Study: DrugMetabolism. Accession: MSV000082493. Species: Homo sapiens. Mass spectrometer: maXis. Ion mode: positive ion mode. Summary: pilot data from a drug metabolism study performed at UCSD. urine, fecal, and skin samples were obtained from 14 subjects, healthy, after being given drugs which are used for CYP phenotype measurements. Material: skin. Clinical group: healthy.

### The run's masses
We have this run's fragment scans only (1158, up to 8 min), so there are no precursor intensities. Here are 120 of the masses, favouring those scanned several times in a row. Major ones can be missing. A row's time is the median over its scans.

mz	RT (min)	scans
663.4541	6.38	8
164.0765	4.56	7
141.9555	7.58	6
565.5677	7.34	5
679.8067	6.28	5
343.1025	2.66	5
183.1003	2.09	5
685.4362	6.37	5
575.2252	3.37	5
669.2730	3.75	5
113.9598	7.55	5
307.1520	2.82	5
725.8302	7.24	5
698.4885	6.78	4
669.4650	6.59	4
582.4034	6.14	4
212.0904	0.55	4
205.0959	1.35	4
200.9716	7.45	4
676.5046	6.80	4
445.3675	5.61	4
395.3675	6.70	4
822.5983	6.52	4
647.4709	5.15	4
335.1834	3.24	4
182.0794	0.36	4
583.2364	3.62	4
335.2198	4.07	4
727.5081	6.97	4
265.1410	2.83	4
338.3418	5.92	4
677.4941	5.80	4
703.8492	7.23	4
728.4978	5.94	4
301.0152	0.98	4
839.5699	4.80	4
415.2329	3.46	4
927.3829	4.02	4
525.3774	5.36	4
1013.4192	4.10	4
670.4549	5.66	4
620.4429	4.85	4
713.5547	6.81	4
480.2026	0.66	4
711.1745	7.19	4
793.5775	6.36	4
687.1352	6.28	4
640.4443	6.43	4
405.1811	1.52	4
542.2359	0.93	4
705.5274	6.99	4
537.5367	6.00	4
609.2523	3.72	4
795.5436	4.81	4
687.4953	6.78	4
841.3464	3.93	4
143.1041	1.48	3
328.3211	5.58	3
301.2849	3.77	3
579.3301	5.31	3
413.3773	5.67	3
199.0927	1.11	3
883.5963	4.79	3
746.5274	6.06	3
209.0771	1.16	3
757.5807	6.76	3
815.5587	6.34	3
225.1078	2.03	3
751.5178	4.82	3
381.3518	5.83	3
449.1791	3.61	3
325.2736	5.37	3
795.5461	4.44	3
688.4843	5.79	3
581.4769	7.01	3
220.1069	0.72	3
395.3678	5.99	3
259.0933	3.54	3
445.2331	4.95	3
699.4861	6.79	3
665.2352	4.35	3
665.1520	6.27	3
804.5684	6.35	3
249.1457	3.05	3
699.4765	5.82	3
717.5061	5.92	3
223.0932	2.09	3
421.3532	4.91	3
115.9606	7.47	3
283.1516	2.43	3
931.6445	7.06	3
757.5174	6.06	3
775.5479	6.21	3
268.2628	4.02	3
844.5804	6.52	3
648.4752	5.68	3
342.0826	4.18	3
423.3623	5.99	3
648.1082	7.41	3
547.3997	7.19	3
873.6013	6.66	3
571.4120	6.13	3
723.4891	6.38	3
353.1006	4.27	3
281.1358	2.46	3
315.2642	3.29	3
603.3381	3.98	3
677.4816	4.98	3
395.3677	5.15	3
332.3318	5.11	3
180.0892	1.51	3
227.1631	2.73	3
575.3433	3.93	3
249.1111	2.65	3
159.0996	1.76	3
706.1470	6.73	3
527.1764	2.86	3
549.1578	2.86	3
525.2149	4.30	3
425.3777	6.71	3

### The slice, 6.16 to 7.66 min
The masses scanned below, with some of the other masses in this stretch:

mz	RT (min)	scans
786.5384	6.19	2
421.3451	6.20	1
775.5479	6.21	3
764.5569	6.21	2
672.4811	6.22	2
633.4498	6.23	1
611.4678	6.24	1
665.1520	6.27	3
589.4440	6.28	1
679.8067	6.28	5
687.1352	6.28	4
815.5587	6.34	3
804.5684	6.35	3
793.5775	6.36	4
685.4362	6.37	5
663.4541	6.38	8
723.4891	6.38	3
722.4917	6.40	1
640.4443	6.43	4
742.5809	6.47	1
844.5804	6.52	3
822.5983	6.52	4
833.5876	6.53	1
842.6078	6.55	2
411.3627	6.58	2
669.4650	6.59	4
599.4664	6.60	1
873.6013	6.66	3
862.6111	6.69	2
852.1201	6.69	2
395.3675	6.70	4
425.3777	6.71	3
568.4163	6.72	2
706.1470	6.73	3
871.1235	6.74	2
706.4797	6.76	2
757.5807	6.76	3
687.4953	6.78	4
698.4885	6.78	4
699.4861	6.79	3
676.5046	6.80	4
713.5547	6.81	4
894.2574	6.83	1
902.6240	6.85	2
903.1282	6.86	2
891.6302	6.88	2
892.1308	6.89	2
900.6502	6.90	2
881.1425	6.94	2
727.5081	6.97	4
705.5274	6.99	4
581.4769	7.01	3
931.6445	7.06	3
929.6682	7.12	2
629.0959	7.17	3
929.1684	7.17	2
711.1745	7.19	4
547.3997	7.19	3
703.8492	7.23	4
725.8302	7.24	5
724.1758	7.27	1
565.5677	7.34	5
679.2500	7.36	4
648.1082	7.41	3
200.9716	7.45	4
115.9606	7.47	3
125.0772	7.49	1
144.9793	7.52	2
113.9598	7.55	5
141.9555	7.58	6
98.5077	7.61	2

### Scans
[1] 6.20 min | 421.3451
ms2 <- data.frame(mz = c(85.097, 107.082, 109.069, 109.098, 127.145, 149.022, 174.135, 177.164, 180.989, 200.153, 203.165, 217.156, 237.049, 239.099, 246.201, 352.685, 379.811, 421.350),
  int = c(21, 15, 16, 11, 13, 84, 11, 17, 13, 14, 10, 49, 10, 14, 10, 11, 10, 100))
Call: Unknown.

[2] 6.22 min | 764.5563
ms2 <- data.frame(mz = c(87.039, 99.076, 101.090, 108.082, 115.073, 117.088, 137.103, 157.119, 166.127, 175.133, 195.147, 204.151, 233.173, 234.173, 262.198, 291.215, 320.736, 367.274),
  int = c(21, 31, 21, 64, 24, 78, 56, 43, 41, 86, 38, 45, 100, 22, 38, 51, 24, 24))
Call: Ion formula probably C42H79NNaO9+. This ion alone may not settle the call.

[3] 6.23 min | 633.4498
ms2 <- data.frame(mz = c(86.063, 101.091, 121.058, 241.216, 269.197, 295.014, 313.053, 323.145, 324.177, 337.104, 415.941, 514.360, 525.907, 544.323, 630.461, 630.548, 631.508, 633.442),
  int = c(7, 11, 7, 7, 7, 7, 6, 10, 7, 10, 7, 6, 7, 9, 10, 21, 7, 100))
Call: Ion formula probably C39H62NaO5+. This ion alone may not settle the call.

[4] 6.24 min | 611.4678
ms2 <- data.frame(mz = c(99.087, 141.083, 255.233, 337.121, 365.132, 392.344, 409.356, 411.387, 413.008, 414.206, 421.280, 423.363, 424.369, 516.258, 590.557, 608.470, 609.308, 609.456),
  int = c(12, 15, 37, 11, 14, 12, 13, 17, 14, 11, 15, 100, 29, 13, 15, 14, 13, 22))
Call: Ion formula probably C39H63O5+. This scan alone may not settle the call.

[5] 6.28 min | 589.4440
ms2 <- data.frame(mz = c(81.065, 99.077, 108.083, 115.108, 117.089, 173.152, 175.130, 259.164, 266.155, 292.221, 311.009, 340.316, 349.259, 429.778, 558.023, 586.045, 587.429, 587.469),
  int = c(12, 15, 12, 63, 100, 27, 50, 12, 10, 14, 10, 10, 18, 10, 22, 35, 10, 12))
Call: Not annotated.

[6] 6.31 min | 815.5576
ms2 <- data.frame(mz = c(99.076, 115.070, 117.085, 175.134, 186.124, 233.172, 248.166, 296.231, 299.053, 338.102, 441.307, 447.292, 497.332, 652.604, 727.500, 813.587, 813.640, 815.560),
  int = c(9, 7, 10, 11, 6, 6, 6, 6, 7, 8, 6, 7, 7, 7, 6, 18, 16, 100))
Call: Ion formula probably C46H81NaO8P+. This ion alone may not settle the call.

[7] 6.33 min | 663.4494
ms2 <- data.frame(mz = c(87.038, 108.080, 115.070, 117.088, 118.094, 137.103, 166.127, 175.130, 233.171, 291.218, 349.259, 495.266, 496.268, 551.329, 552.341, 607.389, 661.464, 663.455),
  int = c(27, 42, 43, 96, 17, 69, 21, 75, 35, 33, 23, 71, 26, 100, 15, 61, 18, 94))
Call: Ion formula C42H64O4P+; adduct and structure open. This scan alone may not settle the call. Much of the strong signal is not assigned to this ion.

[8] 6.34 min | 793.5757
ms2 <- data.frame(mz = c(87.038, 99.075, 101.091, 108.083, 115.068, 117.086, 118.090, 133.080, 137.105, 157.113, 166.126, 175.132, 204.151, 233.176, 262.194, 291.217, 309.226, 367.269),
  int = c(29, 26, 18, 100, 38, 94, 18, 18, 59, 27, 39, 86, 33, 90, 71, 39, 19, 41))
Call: Ion formula probably C44H83NaO8P+. This ion alone may not settle the call.

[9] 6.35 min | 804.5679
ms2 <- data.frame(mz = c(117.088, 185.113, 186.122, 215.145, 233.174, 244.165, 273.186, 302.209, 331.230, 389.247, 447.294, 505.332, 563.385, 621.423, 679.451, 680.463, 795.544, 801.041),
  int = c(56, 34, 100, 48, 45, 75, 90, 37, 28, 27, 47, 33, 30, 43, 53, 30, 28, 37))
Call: Ion formula probably C45H79N3O7P+. This ion alone may not settle the call.
Assigned peaks: 186.122 C8H16N3O2+; 233.174 C12H25O4+; 244.165 C11H22N3O3+; 273.186 C18H25O2+; 447.294 C22H44N2O5P+; 505.332 C26H50O7P+; 621.423 C36H62O6P+; 679.451 C42H64O5P+; 680.463 C38H67NO7P+

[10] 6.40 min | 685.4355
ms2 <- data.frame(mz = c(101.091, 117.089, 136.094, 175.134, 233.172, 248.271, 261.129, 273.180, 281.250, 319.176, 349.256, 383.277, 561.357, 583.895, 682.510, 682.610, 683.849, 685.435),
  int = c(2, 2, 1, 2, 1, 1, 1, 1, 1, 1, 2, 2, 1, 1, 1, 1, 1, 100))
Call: Ion formula C42H63NaO4P+; adduct and structure open. This ion alone may not settle the call.

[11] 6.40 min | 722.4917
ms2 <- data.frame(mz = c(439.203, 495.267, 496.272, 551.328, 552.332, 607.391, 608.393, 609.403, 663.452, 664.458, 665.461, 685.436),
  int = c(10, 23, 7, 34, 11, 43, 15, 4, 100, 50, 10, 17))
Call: Ion formula probably C44H69NO5P+.
Assigned peaks: 439.203 C26H32O4P+; 495.267 C30H40O4P+; 551.328 C34H48O4P+; 607.391 C38H56O4P+; 609.403 C38H58O4P+; 663.452 C42H64O4P+ loss of C2H5NO

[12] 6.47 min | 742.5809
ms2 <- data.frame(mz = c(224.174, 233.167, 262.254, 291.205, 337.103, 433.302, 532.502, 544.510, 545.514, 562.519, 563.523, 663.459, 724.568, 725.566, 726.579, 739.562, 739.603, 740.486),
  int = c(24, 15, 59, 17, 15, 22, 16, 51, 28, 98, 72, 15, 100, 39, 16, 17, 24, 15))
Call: Likely formula C42H79NO9 ([M+H]+, ion C42H80NO9+).
Assigned peaks: 262.254 C18H32N+; 532.502 C35H66NO2+; 544.510 C36H66NO2+; 545.514 C33H69O5+; 562.519 C36H68NO3+; 724.568 C42H78NO8+ loss of H2O

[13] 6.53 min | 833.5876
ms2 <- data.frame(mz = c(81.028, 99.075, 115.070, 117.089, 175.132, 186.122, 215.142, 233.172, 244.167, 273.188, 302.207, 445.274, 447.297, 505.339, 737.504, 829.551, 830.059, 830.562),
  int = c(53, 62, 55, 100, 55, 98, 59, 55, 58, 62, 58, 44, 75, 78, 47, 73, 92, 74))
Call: Ion formula probably C48H83NO8P+. What was isolated is the M+1 isotope of that ion.

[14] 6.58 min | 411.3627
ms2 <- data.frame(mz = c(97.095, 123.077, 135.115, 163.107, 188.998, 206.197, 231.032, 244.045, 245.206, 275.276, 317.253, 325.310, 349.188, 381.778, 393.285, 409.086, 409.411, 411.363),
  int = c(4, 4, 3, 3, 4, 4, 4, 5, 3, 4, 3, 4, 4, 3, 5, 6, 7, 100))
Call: Ion formula probably C29H47O+. This scan alone may not settle the call.

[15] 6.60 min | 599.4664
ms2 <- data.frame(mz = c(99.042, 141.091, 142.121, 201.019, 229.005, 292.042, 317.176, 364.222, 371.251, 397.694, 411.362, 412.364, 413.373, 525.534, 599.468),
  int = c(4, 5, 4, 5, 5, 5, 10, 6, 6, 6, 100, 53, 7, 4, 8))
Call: Ion formula probably C38H63O5+.
Assigned peaks: 99.042 C5H7O2+; 141.091 C8H13O2+; 317.176 C19H25O4+; 411.362 C29H47O+; 413.373 C29H49O+; 599.468 C38H63O5+ precursor
Candidates for C38H62O5 [M+H]+, with the chance of each: CCC(CCC(C)C1CCC2C3C(=O)C=C4CC(OC(=O)CCCCCCCC(=O)O)CCC4(C)C3CCC12C)C(C)C (in silico): 0.15; none of these: 0.85

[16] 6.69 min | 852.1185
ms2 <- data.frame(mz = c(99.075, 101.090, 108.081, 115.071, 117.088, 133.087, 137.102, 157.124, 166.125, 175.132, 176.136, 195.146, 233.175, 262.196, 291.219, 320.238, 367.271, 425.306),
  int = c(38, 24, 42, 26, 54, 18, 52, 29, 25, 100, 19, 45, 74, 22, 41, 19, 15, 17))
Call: By mass alone: 108.081 C7H10N+.

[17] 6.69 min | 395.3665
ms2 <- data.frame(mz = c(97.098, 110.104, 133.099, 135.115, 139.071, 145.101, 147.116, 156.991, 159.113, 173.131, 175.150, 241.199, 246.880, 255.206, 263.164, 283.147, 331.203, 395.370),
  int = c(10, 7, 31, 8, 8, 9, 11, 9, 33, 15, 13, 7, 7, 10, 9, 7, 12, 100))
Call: Ion formula probably C29H47+. This scan alone may not settle the call.

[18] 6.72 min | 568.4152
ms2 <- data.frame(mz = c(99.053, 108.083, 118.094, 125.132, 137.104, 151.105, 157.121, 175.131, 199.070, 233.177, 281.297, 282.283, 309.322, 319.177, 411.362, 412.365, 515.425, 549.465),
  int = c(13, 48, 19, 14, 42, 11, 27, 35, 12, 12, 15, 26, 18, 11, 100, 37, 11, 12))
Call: By mass alone: 151.105 C5H15N2O3+, 125.132 C9H17+.

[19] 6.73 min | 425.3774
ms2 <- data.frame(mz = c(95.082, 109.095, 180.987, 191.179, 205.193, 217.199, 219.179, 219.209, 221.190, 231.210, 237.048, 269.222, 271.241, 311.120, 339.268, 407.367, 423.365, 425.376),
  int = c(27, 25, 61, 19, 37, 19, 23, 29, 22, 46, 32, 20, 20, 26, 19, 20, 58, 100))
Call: Ion formula probably C30H49O+. Much of the strong signal is not assigned to this ion.

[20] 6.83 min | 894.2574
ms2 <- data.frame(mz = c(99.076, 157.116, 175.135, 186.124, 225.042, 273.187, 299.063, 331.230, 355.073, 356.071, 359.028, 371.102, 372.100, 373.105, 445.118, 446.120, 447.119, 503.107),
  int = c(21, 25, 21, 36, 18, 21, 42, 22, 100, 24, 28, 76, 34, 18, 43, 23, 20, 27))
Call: Reads as siloxane background ion. This scan alone may not settle the call.

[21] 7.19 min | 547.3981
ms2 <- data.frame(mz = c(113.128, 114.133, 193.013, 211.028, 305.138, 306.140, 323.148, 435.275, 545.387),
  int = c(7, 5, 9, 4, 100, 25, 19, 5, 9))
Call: Likely formula C33H54O6 ([M+H]+, ion C33H55O6+). This scan alone may not settle the call.
Assigned peaks: 193.013 C9H5O5+; 305.138 C17H21O5+; 323.148 C17H23O6+; 435.275 C25H39O6+
Candidates for C33H54O6 [M+H]+, with the chance of each: Tris(2-ethylhexyl)trimellitate, CCCCC(CC)COC(=O)c1ccc(C(=O)OCC(CC)CCCC)c(C(=O)OCC(CC)CCCC)c1: 0.38; trioctyl benzene-1,2,4-tricarboxylate, CCCCCCCCOC(=O)c1ccc(C(=O)OCCCCCCCC)c(C(=O)OCCCCCCCC)c1: 0.19; CCCCCC(C)COC(=O)c1ccc(C(=O)OCCC(C)CCCC)c(C(=O)OCCCCC(C)CC)c1: 0.04; none of these: 0.39

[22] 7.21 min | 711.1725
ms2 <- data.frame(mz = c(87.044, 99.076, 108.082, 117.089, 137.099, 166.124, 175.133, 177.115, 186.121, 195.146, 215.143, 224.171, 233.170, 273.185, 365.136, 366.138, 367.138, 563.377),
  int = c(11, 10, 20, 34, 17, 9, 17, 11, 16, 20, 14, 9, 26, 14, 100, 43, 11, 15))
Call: By mass alone: 108.082 C7H10N+, 87.044 C4H7O2+.

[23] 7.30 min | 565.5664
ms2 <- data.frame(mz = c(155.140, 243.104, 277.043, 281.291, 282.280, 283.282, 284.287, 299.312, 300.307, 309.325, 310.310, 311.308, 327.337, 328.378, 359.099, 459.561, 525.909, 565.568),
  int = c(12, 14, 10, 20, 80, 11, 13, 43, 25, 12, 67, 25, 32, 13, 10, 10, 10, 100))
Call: Ion formula C36H73N2O2+; adduct and structure open. This scan alone may not settle the call.

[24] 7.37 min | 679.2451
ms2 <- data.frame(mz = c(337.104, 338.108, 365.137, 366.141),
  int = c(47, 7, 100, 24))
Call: Not annotated.

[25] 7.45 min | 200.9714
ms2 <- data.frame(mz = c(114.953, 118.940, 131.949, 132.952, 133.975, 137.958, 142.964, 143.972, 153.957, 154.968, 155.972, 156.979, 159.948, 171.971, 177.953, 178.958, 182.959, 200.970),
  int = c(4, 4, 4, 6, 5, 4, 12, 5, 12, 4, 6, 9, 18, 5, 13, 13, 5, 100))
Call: Reads as inorganic or metal-containing ion. This scan alone may not settle the call.

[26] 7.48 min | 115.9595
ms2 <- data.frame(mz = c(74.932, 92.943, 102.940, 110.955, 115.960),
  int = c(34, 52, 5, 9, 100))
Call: Reads as inorganic or metal-containing ion.

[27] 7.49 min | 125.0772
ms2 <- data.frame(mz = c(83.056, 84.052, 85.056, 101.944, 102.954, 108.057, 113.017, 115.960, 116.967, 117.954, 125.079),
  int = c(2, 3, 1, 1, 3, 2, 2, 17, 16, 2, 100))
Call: Reads as inorganic or metal-containing ion.

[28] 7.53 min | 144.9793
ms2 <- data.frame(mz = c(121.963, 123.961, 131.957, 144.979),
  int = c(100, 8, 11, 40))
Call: Reads as inorganic or metal-containing ion.

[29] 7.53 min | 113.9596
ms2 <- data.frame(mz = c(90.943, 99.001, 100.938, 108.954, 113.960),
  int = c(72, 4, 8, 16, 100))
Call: Reads as inorganic or metal-containing ion.

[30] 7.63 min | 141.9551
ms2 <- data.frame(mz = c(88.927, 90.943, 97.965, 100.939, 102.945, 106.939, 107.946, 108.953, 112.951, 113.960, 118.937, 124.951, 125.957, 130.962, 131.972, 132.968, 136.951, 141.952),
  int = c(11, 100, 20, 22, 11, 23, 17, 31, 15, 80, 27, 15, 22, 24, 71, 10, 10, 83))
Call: Reads as inorganic or metal-containing ion.

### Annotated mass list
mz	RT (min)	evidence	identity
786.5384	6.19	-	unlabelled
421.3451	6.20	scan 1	unlabelled
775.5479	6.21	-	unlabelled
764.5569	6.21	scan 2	tentatively C42H79NNaO9+
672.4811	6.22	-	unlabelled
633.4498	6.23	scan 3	tentatively C39H62NaO5+
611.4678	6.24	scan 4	tentatively C39H63O5+
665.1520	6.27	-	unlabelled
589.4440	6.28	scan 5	unlabelled
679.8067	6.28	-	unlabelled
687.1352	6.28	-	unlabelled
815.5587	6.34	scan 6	tentatively C46H81NaO8P+
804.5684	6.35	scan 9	tentatively C45H79N3O7P+
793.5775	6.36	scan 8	tentatively C44H83NaO8P+
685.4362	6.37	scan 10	probably C42H63NaO4P+
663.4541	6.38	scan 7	probably C42H64O4P+ (the spectrum may be mixed)
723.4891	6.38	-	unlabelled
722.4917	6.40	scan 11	tentatively C44H69NO5P+
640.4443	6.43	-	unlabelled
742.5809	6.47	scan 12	probably C42H79NO9 [M+H]+
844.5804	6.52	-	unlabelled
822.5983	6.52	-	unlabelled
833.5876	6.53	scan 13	perhaps an isotope peak of C48H83NO8P+
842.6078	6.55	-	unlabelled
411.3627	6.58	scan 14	tentatively C29H47O+
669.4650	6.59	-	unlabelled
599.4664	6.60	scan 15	tentatively C38H63O5+
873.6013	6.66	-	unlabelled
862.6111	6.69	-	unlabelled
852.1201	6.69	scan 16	unlabelled
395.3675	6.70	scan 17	tentatively C29H47+
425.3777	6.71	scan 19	tentatively C30H49O+ (the spectrum may be mixed)
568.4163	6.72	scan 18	unlabelled
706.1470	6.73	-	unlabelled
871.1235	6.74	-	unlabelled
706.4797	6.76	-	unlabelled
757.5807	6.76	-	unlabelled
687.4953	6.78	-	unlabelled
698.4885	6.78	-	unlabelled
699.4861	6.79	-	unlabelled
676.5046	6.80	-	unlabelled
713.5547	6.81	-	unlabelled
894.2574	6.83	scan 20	probably a siloxane background ion
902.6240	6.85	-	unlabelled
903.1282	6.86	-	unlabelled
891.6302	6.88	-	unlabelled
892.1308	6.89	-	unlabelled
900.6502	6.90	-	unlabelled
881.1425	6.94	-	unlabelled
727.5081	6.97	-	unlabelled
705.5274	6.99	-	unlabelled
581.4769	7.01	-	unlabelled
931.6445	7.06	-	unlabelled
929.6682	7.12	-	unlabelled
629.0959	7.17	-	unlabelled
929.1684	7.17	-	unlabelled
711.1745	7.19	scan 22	unlabelled
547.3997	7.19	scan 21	probably C33H54O6 [M+H]+
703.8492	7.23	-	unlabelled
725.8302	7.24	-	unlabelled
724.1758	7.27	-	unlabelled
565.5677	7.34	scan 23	probably C36H73N2O2+
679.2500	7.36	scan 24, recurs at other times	unlabelled (perhaps background, or a peak's tail)
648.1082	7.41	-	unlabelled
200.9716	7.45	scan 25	probably an inorganic or metal-containing ion
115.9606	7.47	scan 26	probably an inorganic or metal-containing ion
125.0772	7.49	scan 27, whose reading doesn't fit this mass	unlabelled
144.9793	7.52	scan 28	probably an inorganic or metal-containing ion
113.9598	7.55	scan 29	probably an inorganic or metal-containing ion
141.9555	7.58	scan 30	probably an inorganic or metal-containing ion
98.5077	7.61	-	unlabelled